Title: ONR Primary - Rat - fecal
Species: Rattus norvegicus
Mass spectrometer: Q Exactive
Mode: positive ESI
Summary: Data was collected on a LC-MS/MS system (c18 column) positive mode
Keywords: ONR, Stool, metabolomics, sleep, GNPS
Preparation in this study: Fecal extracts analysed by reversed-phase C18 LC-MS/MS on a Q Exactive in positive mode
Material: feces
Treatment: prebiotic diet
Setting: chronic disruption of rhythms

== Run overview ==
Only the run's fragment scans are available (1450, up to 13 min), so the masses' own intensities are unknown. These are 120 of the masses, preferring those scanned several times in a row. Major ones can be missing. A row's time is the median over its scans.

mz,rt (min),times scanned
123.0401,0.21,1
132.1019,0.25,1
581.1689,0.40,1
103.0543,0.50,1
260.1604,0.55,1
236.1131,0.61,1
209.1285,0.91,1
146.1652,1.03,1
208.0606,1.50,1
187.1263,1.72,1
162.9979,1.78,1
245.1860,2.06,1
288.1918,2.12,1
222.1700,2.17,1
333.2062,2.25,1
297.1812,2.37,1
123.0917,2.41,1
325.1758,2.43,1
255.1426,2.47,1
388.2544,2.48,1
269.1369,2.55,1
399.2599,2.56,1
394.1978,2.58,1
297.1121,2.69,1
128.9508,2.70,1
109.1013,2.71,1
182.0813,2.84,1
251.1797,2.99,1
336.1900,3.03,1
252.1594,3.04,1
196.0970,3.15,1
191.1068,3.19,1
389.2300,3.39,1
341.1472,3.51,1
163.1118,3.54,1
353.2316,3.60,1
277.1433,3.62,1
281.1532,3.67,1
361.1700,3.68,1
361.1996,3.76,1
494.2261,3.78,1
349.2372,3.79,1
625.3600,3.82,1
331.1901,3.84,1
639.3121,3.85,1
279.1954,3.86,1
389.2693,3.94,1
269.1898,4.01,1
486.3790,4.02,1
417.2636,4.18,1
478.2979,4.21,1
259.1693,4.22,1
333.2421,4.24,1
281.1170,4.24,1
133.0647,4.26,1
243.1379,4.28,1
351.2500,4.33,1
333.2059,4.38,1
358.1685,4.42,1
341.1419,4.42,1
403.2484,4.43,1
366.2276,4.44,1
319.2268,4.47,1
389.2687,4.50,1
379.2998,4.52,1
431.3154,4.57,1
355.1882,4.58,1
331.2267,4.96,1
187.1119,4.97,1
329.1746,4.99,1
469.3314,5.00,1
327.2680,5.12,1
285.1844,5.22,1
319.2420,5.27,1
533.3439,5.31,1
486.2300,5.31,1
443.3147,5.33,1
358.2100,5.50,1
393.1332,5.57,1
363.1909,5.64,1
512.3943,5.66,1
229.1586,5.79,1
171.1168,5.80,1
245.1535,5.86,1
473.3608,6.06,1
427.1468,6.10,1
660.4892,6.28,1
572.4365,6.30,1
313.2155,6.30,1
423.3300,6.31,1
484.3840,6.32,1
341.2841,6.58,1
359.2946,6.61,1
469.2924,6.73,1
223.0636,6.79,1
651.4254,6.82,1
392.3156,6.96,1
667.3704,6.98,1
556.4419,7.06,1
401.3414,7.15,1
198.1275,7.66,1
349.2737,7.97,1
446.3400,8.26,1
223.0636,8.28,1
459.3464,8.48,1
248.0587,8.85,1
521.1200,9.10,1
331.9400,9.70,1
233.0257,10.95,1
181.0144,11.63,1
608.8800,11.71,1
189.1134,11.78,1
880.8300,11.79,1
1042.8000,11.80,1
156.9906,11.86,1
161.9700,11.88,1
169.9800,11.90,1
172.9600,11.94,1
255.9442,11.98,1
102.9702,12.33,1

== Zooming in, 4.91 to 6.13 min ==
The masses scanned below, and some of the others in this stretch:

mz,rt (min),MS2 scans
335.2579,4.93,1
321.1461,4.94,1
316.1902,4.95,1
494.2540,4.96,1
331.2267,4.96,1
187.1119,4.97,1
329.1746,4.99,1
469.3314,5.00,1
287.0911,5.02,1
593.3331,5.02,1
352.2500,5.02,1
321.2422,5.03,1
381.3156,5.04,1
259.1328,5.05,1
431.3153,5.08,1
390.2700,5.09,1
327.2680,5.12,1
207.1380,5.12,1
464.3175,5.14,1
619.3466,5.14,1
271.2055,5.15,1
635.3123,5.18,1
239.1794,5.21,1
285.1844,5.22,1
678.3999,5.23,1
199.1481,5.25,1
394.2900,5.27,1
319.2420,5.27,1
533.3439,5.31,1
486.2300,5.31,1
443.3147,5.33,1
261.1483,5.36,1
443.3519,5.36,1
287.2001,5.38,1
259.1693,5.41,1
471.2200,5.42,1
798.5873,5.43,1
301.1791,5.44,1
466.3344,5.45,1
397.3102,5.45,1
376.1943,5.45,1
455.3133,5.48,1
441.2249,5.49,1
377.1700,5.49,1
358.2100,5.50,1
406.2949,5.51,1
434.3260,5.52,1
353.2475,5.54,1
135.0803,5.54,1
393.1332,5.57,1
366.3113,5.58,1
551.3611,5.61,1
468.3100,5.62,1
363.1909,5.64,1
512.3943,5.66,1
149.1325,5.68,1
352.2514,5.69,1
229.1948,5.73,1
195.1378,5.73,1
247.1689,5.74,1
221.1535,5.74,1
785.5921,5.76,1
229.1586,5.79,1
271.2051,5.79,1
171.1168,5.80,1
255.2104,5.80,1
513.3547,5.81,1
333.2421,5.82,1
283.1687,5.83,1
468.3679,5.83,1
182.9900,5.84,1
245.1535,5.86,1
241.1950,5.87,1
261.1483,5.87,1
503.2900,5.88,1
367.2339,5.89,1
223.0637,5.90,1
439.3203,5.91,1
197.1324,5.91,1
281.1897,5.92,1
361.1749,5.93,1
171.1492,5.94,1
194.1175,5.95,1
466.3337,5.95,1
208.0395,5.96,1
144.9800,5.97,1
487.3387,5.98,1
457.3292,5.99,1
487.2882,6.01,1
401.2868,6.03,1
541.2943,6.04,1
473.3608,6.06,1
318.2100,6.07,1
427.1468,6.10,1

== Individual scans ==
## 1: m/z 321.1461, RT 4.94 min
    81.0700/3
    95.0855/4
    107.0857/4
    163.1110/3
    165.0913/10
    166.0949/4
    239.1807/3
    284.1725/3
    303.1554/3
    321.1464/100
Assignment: The ion is C19H22NaO3+. This ion alone may not settle the call.
Fragment ions:
  m/z 81.0700 C6H9+
  m/z 95.0855 C7H11+
  m/z 107.0857 C8H11+
  m/z 163.1110 C11H15O+
  m/z 165.0913 C10H13O2+
  m/z 321.1464 C19H22NaO3+ precursor

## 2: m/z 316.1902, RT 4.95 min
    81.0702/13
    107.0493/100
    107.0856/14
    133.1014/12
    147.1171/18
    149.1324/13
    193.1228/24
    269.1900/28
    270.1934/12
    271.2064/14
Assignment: Tentative composition C19H26NO3+.
Fragment ions:
  m/z 81.0702 C6H9+
  m/z 107.0493 C7H7O+
  m/z 107.0856 C8H11+
  m/z 133.1014 C10H13+
  m/z 147.1171 C11H15+
  m/z 149.1324 C11H17+
  m/z 193.1228 C12H17O2+

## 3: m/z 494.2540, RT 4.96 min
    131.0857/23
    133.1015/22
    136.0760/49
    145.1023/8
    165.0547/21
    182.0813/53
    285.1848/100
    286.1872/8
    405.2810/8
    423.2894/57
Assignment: Likely formula C29H35NO6 ([M+H]+, ion C29H36NO6+).
Fragment ions:
  m/z 131.0857 C10H11+
  m/z 133.1015 C10H13+
  m/z 136.0760 C8H10NO+
  m/z 145.1023 C11H13+
  m/z 165.0547 C9H9O3+
  m/z 182.0813 C9H12NO3+
  m/z 285.1848 C19H25O2+

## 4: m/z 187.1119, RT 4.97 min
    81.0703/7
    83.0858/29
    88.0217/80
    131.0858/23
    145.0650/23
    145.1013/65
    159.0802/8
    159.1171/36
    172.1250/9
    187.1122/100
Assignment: Tentative composition C13H15O+.
Fragment ions:
  m/z 81.0703 C6H9+
  m/z 83.0858 C6H11+
  m/z 131.0858 C10H11+ loss of C3H4O
  m/z 145.0650 C10H9O+ loss of C3H6
  m/z 145.1013 C11H13+ loss of C2H2O
  m/z 159.0802 C11H11O+ loss of C2H4
  m/z 159.1171 C12H15+ loss of CO
  m/z 187.1122 C13H15O+ precursor

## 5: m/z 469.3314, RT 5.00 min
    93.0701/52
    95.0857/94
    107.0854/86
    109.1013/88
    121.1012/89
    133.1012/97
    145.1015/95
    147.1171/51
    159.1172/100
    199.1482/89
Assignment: Likely formula C30H44O4 ([M+H]+, ion C30H45O4+). Class: Prenol lipids.
Fragment ions:
  m/z 93.0701 C7H9+
  m/z 95.0857 C7H11+
  m/z 107.0854 C8H11+
  m/z 109.1013 C8H13+
  m/z 121.1012 C9H13+
  m/z 133.1012 C10H13+
  m/z 145.1015 C11H13+
  m/z 147.1171 C11H15+
  m/z 159.1172 C12H15+
  m/z 199.1482 C15H19+

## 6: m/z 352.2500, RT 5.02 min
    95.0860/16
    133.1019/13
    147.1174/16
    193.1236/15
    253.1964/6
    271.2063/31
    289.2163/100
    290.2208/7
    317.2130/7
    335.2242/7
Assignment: Likely formula C20H30O4 ([M+NH4]+, ion C20H34NO4+).
Fragment ions:
  m/z 95.0860 C7H11+
  m/z 133.1019 C10H13+
  m/z 147.1174 C11H15+
  m/z 193.1236 C12H17O2+
  m/z 253.1964 C19H25+
  m/z 271.2063 C19H27O+
  m/z 289.2163 C19H29O2+ loss of CH5NO2
  m/z 317.2130 C20H29O3+ loss of H2O + NH3

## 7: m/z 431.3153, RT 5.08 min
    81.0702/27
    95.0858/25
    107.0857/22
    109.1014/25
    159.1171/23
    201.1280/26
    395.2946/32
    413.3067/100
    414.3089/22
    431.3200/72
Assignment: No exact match. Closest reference: Deoxycholic acid, CC(CCC(=O)O)C1CCC2C3CCC4CC(O)CCC4(C)C3CC(O)C12C ([M+H-H2O]+ 375.2894), shifted by +56.0262 (+C3H4O). Ion formula C27H43O4+. Treat the relationship as a lead only.
Fragment ions:
  m/z 81.0702 C6H9+
  m/z 95.0858 C7H11+
  m/z 107.0857 C8H11+
  m/z 109.1014 C8H13+
  m/z 159.1171 C12H15+
  m/z 201.1280 C14H17O+
  m/z 395.2946 C27H39O2+ loss of 2 H2O
  m/z 413.3067 C27H41O3+ loss of H2O
  m/z 431.3200 C27H43O4+ precursor

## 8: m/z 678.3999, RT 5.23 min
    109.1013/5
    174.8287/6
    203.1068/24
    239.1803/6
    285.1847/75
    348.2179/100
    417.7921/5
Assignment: Likely formula C20H26O4 ([2M+NH4]+, ion C40H56NO8+). This ion alone may not settle the call.
Fragment ions:
  m/z 109.1013 C8H13+
  m/z 203.1068 C13H15O2+
  m/z 239.1803 C18H23+
  m/z 285.1847 C19H25O2+
  m/z 348.2179 C20H30NO4+

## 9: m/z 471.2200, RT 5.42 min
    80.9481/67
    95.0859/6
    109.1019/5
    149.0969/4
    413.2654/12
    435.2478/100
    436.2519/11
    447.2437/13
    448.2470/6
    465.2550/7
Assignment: By mass alone: 109.1019 C8H13+, 95.0859 C7H11+.

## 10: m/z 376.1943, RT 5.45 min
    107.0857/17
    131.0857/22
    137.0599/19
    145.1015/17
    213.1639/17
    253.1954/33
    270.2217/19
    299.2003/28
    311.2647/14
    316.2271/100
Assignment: Candidate ion formulas, none certain: C21H30NO3S+, score 0.89. The first would be C21H29NO3S as [M+H]+. Under C21H30NO3S+: assigned ions: 316.2271 C20H30NO2+, 299.2003 C20H27O2+, 270.2217 C19H28N+, 253.1954 C19H25+, 213.1639 C16H21+, 145.1015 C11H13+, 137.0599 C8H9O2+, 131.0857 C10H11+, 107.0857 C8H11+.

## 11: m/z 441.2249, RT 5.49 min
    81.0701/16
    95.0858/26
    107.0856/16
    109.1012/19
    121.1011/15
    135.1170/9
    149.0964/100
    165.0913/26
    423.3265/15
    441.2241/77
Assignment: Likely formula C24H34O6 ([M+Na]+, ion C24H34NaO6+).
Fragment ions:
  m/z 81.0701 C6H9+
  m/z 95.0858 C7H11+
  m/z 107.0856 C8H11+
  m/z 109.1012 C8H13+
  m/z 121.1011 C9H13+
  m/z 135.1170 C10H15+
  m/z 149.0964 C10H13O+
  m/z 165.0913 C10H13O2+
  m/z 441.2241 C24H34NaO6+ precursor

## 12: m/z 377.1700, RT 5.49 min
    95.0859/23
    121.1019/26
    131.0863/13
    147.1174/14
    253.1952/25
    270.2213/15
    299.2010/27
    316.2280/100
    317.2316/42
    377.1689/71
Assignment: By mass alone: 147.1174 C11H15+, 131.0863 C10H11+, 121.1019 C9H13+, 95.0859 C7H11+.

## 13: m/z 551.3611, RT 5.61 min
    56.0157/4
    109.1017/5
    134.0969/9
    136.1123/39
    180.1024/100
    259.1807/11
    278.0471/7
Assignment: By mass alone: 136.1123 C9H14N+, 134.0969 C9H12N+, 109.1017 C8H13+.

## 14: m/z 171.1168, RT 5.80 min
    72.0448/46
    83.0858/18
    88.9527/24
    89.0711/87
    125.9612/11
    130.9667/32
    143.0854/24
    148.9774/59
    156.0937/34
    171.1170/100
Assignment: The ion is C13H15+. Possibly formed in the source.

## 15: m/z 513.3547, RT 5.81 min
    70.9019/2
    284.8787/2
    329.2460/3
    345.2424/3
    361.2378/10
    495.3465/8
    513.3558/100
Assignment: Tentative composition C30H50NaO5+. A better scan would help confirm this.
Fragment ions:
  m/z 329.2460 C20H34NaO2+
  m/z 345.2424 C22H33O3+
  m/z 361.2378 C22H33O4+
  m/z 495.3465 C30H48NaO4+ loss of H2O
  m/z 513.3558 C30H50NaO5+ precursor

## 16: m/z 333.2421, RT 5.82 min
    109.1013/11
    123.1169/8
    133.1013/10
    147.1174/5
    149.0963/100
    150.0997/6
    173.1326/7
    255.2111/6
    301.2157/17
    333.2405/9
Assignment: Likely formula C21H32O3 ([M+H]+, ion C21H33O3+).
Ranked candidates for C21H32O3 [M+H]+:
  C=C1CC23CCC4C(C)(C(=O)O)CCCC4(C)C2CCC1(OC)C3 (0.15)
  COC(=O)C1(C)CCCC2(C)C3=C(CCC12)C(C(C)C)=C(O)CC3 (0.04)
  COC1CC2C(=CCC3C(C)(C(=O)O)CCCC23C)C=C1C(C)C (0.04)
  none of these (0.77)
Fragment ions:
  m/z 109.1013 C8H13+
  m/z 123.1169 C9H15+
  m/z 133.1013 C10H13+
  m/z 147.1174 C11H15+
  m/z 149.0963 C10H13O+
  m/z 173.1326 C13H17+
  m/z 255.2111 C19H27+ loss of C2H6O3
  m/z 301.2157 C20H29O2+ loss of CH4O
  m/z 333.2405 C21H33O3+ precursor

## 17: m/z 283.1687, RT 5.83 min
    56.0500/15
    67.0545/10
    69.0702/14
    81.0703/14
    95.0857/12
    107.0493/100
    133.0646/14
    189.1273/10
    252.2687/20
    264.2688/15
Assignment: Likely formula C19H22O2 ([M+H]+, ion C19H23O2+).
Fragment ions:
  m/z 67.0545 C5H7+
  m/z 69.0702 C5H9+
  m/z 81.0703 C6H9+
  m/z 95.0857 C7H11+
  m/z 107.0493 C7H7O+
  m/z 133.0646 C9H9O+
  m/z 189.1273 C13H17O+ loss of C6H6O

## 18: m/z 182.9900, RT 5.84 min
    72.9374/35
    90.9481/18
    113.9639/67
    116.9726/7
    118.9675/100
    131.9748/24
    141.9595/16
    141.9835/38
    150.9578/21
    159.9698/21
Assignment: Likely inorganic or metal-containing ion.

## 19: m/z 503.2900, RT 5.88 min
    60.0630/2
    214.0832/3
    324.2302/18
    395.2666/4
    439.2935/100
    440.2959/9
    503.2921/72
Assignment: Candidate ion formulas, none certain: C23H43N4O6S+, score 0.10.

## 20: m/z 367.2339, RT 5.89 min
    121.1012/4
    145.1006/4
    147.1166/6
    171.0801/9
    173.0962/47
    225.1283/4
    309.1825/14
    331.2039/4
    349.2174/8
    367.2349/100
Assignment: Likely formula C21H32N2O2 ([M+Na]+, ion C21H32N2NaO2+). Class: Indoles and derivatives. This ion alone may not settle the call.
Fragment ions:
  m/z 121.1012 C9H13+
  m/z 145.1006 C11H13+
  m/z 147.1166 C11H15+
  m/z 171.0801 C12H11O+
  m/z 173.0962 C12H13O+
  m/z 225.1283 C16H17O+
  m/z 309.1825 C19H26NaO2+ loss of C2H6N2
  m/z 367.2349 C21H32N2NaO2+ precursor

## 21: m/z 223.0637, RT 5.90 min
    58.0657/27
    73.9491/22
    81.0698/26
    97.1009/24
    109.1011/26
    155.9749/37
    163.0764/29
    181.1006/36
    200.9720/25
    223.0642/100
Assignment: Likely inorganic or metal-containing ion. A better scan would help confirm this.

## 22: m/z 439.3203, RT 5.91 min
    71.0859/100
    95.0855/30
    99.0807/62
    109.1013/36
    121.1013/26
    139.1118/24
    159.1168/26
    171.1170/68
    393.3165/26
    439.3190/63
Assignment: The ion is C29H43O3+.
Fragment ions:
  m/z 71.0859 C5H11+
  m/z 95.0855 C7H11+
  m/z 99.0807 C6H11O+
  m/z 109.1013 C8H13+
  m/z 121.1013 C9H13+
  m/z 139.1118 C9H15O+
  m/z 159.1168 C12H15+
  m/z 171.1170 C13H15+
  m/z 393.3165 C28H41O+ loss of CH2O2
  m/z 439.3190 C29H43O3+ precursor

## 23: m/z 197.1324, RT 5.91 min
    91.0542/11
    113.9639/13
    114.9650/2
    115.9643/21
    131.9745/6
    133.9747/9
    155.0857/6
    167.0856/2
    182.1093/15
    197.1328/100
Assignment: Tentative composition C15H17+. A better scan would help confirm this.

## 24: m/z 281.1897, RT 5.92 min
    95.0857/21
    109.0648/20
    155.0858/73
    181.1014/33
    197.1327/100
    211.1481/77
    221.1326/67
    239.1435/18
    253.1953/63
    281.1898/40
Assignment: The ion is C20H25O+. Class: Prenol lipids. Possibly formed in the source.
Fragment ions:
  m/z 95.0857 C7H11+
  m/z 109.0648 C7H9O+
  m/z 155.0858 C12H11+
  m/z 181.1014 C14H13+
  m/z 197.1327 C15H17+ loss of C5H8O
  m/z 211.1481 C16H19+ loss of C4H6O
  m/z 221.1326 C17H17+ loss of C3H8O
  m/z 239.1435 C17H19O+ loss of C3H6
  m/z 253.1953 C19H25+ loss of CO
  m/z 281.1898 C20H25O+ precursor

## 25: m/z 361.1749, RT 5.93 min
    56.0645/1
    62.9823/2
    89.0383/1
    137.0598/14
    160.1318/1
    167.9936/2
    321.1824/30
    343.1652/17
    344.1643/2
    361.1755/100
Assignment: Mass differences fit H2O to 343.1652. Candidate ion formulas, none certain: C19H25N2O5+, score 0.87. The first would be C19H24N2O5 as [M+H]+. Under C19H25N2O5+: assigned product ions: 343.1652 C19H23N2O4+, 137.0598 C8H9O2+, 89.0383 C7H5+.

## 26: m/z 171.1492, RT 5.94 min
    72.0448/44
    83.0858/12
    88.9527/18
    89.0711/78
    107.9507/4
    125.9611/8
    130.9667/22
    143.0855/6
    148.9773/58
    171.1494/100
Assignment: [M+H]+ of C9H18N2O; best candidate, uncertain: 3-Cyclohexyl-1,1-dimethylurea, CN(C)C(=O)NC1CCCCC1.
Ranked candidates for C9H18N2O [M+H]+:
  3-Cyclohexyl-1,1-dimethylurea, CN(C)C(=O)NC1CCCCC1 (0.58)
  none of these (0.42)
Fragment ions:
  m/z 72.0448 C3H6NO+ loss of C6H13N
  m/z 83.0858 C6H11+ loss of C3H8N2O
  m/z 89.0711 C3H9N2O+ loss of C6H10
  m/z 171.1494 C9H19N2O+ precursor

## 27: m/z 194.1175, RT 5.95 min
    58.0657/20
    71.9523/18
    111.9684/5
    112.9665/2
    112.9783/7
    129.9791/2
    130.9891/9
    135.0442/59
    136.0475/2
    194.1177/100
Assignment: Likely formula C11H16NO2 ([M]+, ion C11H16NO2+).
Ranked candidates for C11H16NO2 [M]+:
  (4-carboxyphenyl)methyl-trimethylazanium, C[N+](C)(C)Cc1ccc(C(=O)O)cc1 (0.48)
  (3-carboxyphenyl)methyl-trimethylazanium, C[N+](C)(C)Cc1cccc(C(=O)O)c1 (0.03)
  none of these (0.49)
Fragment ions:
  m/z 58.0657 C3H8N+
  m/z 135.0442 C8H7O2+ loss of C3H9N
  m/z 194.1177 C11H16NO2+ precursor

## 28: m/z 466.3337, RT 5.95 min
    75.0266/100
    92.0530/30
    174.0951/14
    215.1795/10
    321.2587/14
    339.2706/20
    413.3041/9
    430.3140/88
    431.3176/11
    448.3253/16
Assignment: Tentatively CSCCNC(=O)CCC(C)C1CCC2C3CCC4CC(O)CCC4(C)C3CC(O)C12C or a related isomer (C27H47NO3S, [M+H]+). Class: Steroids and steroid derivatives.
Ranked candidates for C27H47NO3S [M+H]+:
  CSCCNC(=O)CCC(C)C1CCC2C3CCC4CC(O)CCC4(C)C3CC(O)C12C (0.30)
  CSCCNC(=O)CCC(C)C1CCC2C3C(O)CC4CC(O)CCC4(C)C3CCC12C (0.19)
  none of these (0.51)
Fragment ions:
  m/z 75.0266 C3H7S+
  m/z 92.0530 C3H10NS+
  m/z 174.0951 C8H16NOS+
  m/z 215.1795 C16H23+
  m/z 321.2587 C24H33+
  m/z 339.2706 C21H39OS+
  m/z 430.3140 C27H44NOS+ loss of 2 H2O
  m/z 448.3253 C27H46NO2S+ loss of H2O

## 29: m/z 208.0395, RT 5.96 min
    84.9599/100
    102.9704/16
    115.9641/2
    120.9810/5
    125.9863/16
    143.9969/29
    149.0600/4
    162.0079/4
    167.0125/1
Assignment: Probably not a sample metabolite as such: calcium adduct ion, CaC7H10N3O2+.

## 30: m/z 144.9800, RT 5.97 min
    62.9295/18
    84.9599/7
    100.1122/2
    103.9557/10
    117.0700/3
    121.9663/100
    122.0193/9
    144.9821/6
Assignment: Likely inorganic or metal-containing ion.

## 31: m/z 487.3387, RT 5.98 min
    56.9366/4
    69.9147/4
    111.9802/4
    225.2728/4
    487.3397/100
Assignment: The ion is C28H48NaO5+. This ion alone may not settle the call.

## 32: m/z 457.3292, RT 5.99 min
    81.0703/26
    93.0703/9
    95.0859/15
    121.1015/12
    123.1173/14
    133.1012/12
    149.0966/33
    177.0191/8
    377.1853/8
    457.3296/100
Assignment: Tentative composition C29H45O4+. A better scan would help confirm this.
Fragment ions:
  m/z 81.0703 C6H9+
  m/z 93.0703 C7H9+
  m/z 95.0859 C7H11+
  m/z 121.1015 C9H13+
  m/z 123.1173 C9H15+
  m/z 133.1012 C10H13+
  m/z 149.0966 C10H13O+
  m/z 177.0191 C9H5O4+
  m/z 457.3296 C29H45O4+ precursor

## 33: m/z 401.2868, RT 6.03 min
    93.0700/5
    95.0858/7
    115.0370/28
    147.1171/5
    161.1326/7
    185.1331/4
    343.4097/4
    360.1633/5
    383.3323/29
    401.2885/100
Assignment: Likely formula C20H42O6 ([M+Na]+, ion C20H42NaO6+). A better scan would help confirm this.
Fragment ions:
  m/z 93.0700 C7H9+
  m/z 95.0858 C7H11+
  m/z 115.0370 C3H8NaO3+
  m/z 147.1171 C11H15+
  m/z 161.1326 C12H17+
  m/z 185.1331 C14H17+
  m/z 401.2885 C20H42NaO6+ precursor

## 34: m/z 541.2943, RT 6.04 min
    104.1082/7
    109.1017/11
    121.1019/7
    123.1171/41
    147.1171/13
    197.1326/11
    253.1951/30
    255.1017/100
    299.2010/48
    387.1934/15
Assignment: Candidate ion formulas, none certain: C35H41O5+, score 0.68. Under C35H41O5+: assigned ions: 299.2010 C20H27O2+, 255.1017 C16H15O3+, 253.1951 C19H25+, 197.1326 C15H17+, 147.1171 C11H15+, 123.1171 C9H15+, 121.1019 C9H13+, 109.1017 C8H13+.

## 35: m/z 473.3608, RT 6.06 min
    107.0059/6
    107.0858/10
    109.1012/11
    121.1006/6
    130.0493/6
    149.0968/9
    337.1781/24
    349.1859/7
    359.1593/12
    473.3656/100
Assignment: Tentative composition C30H49O4+. A better scan would help confirm this.

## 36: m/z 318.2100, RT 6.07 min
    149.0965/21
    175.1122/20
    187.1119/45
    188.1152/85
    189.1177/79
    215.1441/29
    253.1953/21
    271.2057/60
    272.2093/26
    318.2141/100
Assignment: Not annotated.

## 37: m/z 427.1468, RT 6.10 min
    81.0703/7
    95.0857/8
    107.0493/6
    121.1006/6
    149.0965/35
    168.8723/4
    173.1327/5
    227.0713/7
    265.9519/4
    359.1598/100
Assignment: By mass alone: 173.1327 C13H17+, 149.0965 C10H13O+, 121.1006 C9H13+, 107.0493 C7H7O+, 95.0857 C7H11+, 81.0703 C6H9+. Candidate ion formulas, none certain: C20H24N2NaO7+, score 0.13.

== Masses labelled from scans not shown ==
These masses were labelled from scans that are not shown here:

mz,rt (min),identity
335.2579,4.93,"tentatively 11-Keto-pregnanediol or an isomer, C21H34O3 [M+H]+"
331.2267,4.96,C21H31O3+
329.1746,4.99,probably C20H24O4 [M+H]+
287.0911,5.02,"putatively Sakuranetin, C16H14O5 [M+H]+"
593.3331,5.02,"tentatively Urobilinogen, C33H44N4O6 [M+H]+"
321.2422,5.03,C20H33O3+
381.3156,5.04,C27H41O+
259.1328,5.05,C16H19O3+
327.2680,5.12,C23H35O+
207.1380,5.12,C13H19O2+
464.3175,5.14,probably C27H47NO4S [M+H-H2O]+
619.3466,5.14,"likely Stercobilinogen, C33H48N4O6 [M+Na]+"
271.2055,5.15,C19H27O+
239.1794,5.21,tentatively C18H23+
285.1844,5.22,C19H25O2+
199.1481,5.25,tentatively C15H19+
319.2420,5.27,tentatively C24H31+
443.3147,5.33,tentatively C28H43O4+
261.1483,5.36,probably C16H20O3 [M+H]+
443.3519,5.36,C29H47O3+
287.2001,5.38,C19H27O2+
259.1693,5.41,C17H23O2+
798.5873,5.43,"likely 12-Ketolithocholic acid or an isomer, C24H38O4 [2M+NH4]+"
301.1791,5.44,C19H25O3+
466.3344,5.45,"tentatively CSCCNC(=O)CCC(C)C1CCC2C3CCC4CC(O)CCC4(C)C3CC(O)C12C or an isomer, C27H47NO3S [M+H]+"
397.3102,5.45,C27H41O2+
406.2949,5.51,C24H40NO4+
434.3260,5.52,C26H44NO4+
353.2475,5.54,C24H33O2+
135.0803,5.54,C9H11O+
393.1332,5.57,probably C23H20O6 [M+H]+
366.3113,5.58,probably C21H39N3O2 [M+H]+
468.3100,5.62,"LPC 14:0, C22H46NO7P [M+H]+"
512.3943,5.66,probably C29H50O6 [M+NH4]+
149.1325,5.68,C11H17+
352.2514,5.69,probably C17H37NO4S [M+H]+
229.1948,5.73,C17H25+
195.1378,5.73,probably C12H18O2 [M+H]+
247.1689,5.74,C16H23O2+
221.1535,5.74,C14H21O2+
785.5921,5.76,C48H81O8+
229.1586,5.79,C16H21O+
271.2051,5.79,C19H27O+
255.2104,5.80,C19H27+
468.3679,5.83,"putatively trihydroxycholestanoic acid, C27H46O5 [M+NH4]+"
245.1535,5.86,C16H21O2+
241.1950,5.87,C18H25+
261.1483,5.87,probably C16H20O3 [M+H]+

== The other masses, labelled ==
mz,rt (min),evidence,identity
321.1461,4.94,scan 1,probably C19H22NaO3+
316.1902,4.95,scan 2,tentatively C19H26NO3+
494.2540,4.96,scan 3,probably C29H35NO6 [M+H]+
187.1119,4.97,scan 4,tentatively C13H15O+
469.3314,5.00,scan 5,probably C30H44O4 [M+H]+
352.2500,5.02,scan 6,probably C20H30O4 [M+NH4]+
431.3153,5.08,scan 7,C27H43O4+
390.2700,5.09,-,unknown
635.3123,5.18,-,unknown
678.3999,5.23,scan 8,probably C20H26O4 [2M+NH4]+
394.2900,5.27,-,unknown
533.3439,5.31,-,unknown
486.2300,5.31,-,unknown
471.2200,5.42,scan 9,unknown
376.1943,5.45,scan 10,unknown
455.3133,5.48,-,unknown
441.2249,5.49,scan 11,probably C24H34O6 [M+Na]+
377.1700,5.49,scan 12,unknown
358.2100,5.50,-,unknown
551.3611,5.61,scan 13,unknown
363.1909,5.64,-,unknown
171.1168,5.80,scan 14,probably C13H15+
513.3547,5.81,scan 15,tentatively C30H50NaO5+
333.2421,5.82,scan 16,probably C21H32O3 [M+H]+
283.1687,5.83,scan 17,probably C19H22O2 [M+H]+
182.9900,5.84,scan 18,probably an inorganic or metal-containing ion
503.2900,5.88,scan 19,unknown
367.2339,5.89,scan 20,probably C21H32N2O2 [M+Na]+
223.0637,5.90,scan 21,probably an inorganic or metal-containing ion
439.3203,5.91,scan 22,C29H43O3+
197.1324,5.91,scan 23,tentatively C15H17+
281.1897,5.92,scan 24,C20H25O+
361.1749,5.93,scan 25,unknown
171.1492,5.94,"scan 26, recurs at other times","tentatively 3-Cyclohexyl-1,1-dimethylurea, C9H18N2O [M+H]+ (perhaps background, or a peak's tail)"
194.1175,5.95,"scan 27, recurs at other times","probably C11H16NO2 [M]+ (perhaps background, or a peak's tail)"
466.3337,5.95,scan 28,"tentatively CSCCNC(=O)CCC(C)C1CCC2C3CCC4CC(O)CCC4(C)C3CC(O)C12C or an isomer, C27H47NO3S [M+H]+"
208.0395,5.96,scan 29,probably a calcium adduct ion
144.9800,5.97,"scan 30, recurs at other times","probably an inorganic or metal-containing ion (perhaps background, or a peak's tail)"
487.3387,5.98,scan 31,probably C28H48NaO5+
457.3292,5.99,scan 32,tentatively C29H45O4+
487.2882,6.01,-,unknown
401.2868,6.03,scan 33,probably C20H42O6 [M+Na]+
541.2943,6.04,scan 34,unknown
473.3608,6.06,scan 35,tentatively C30H49O4+
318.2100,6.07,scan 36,unknown
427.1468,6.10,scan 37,unknown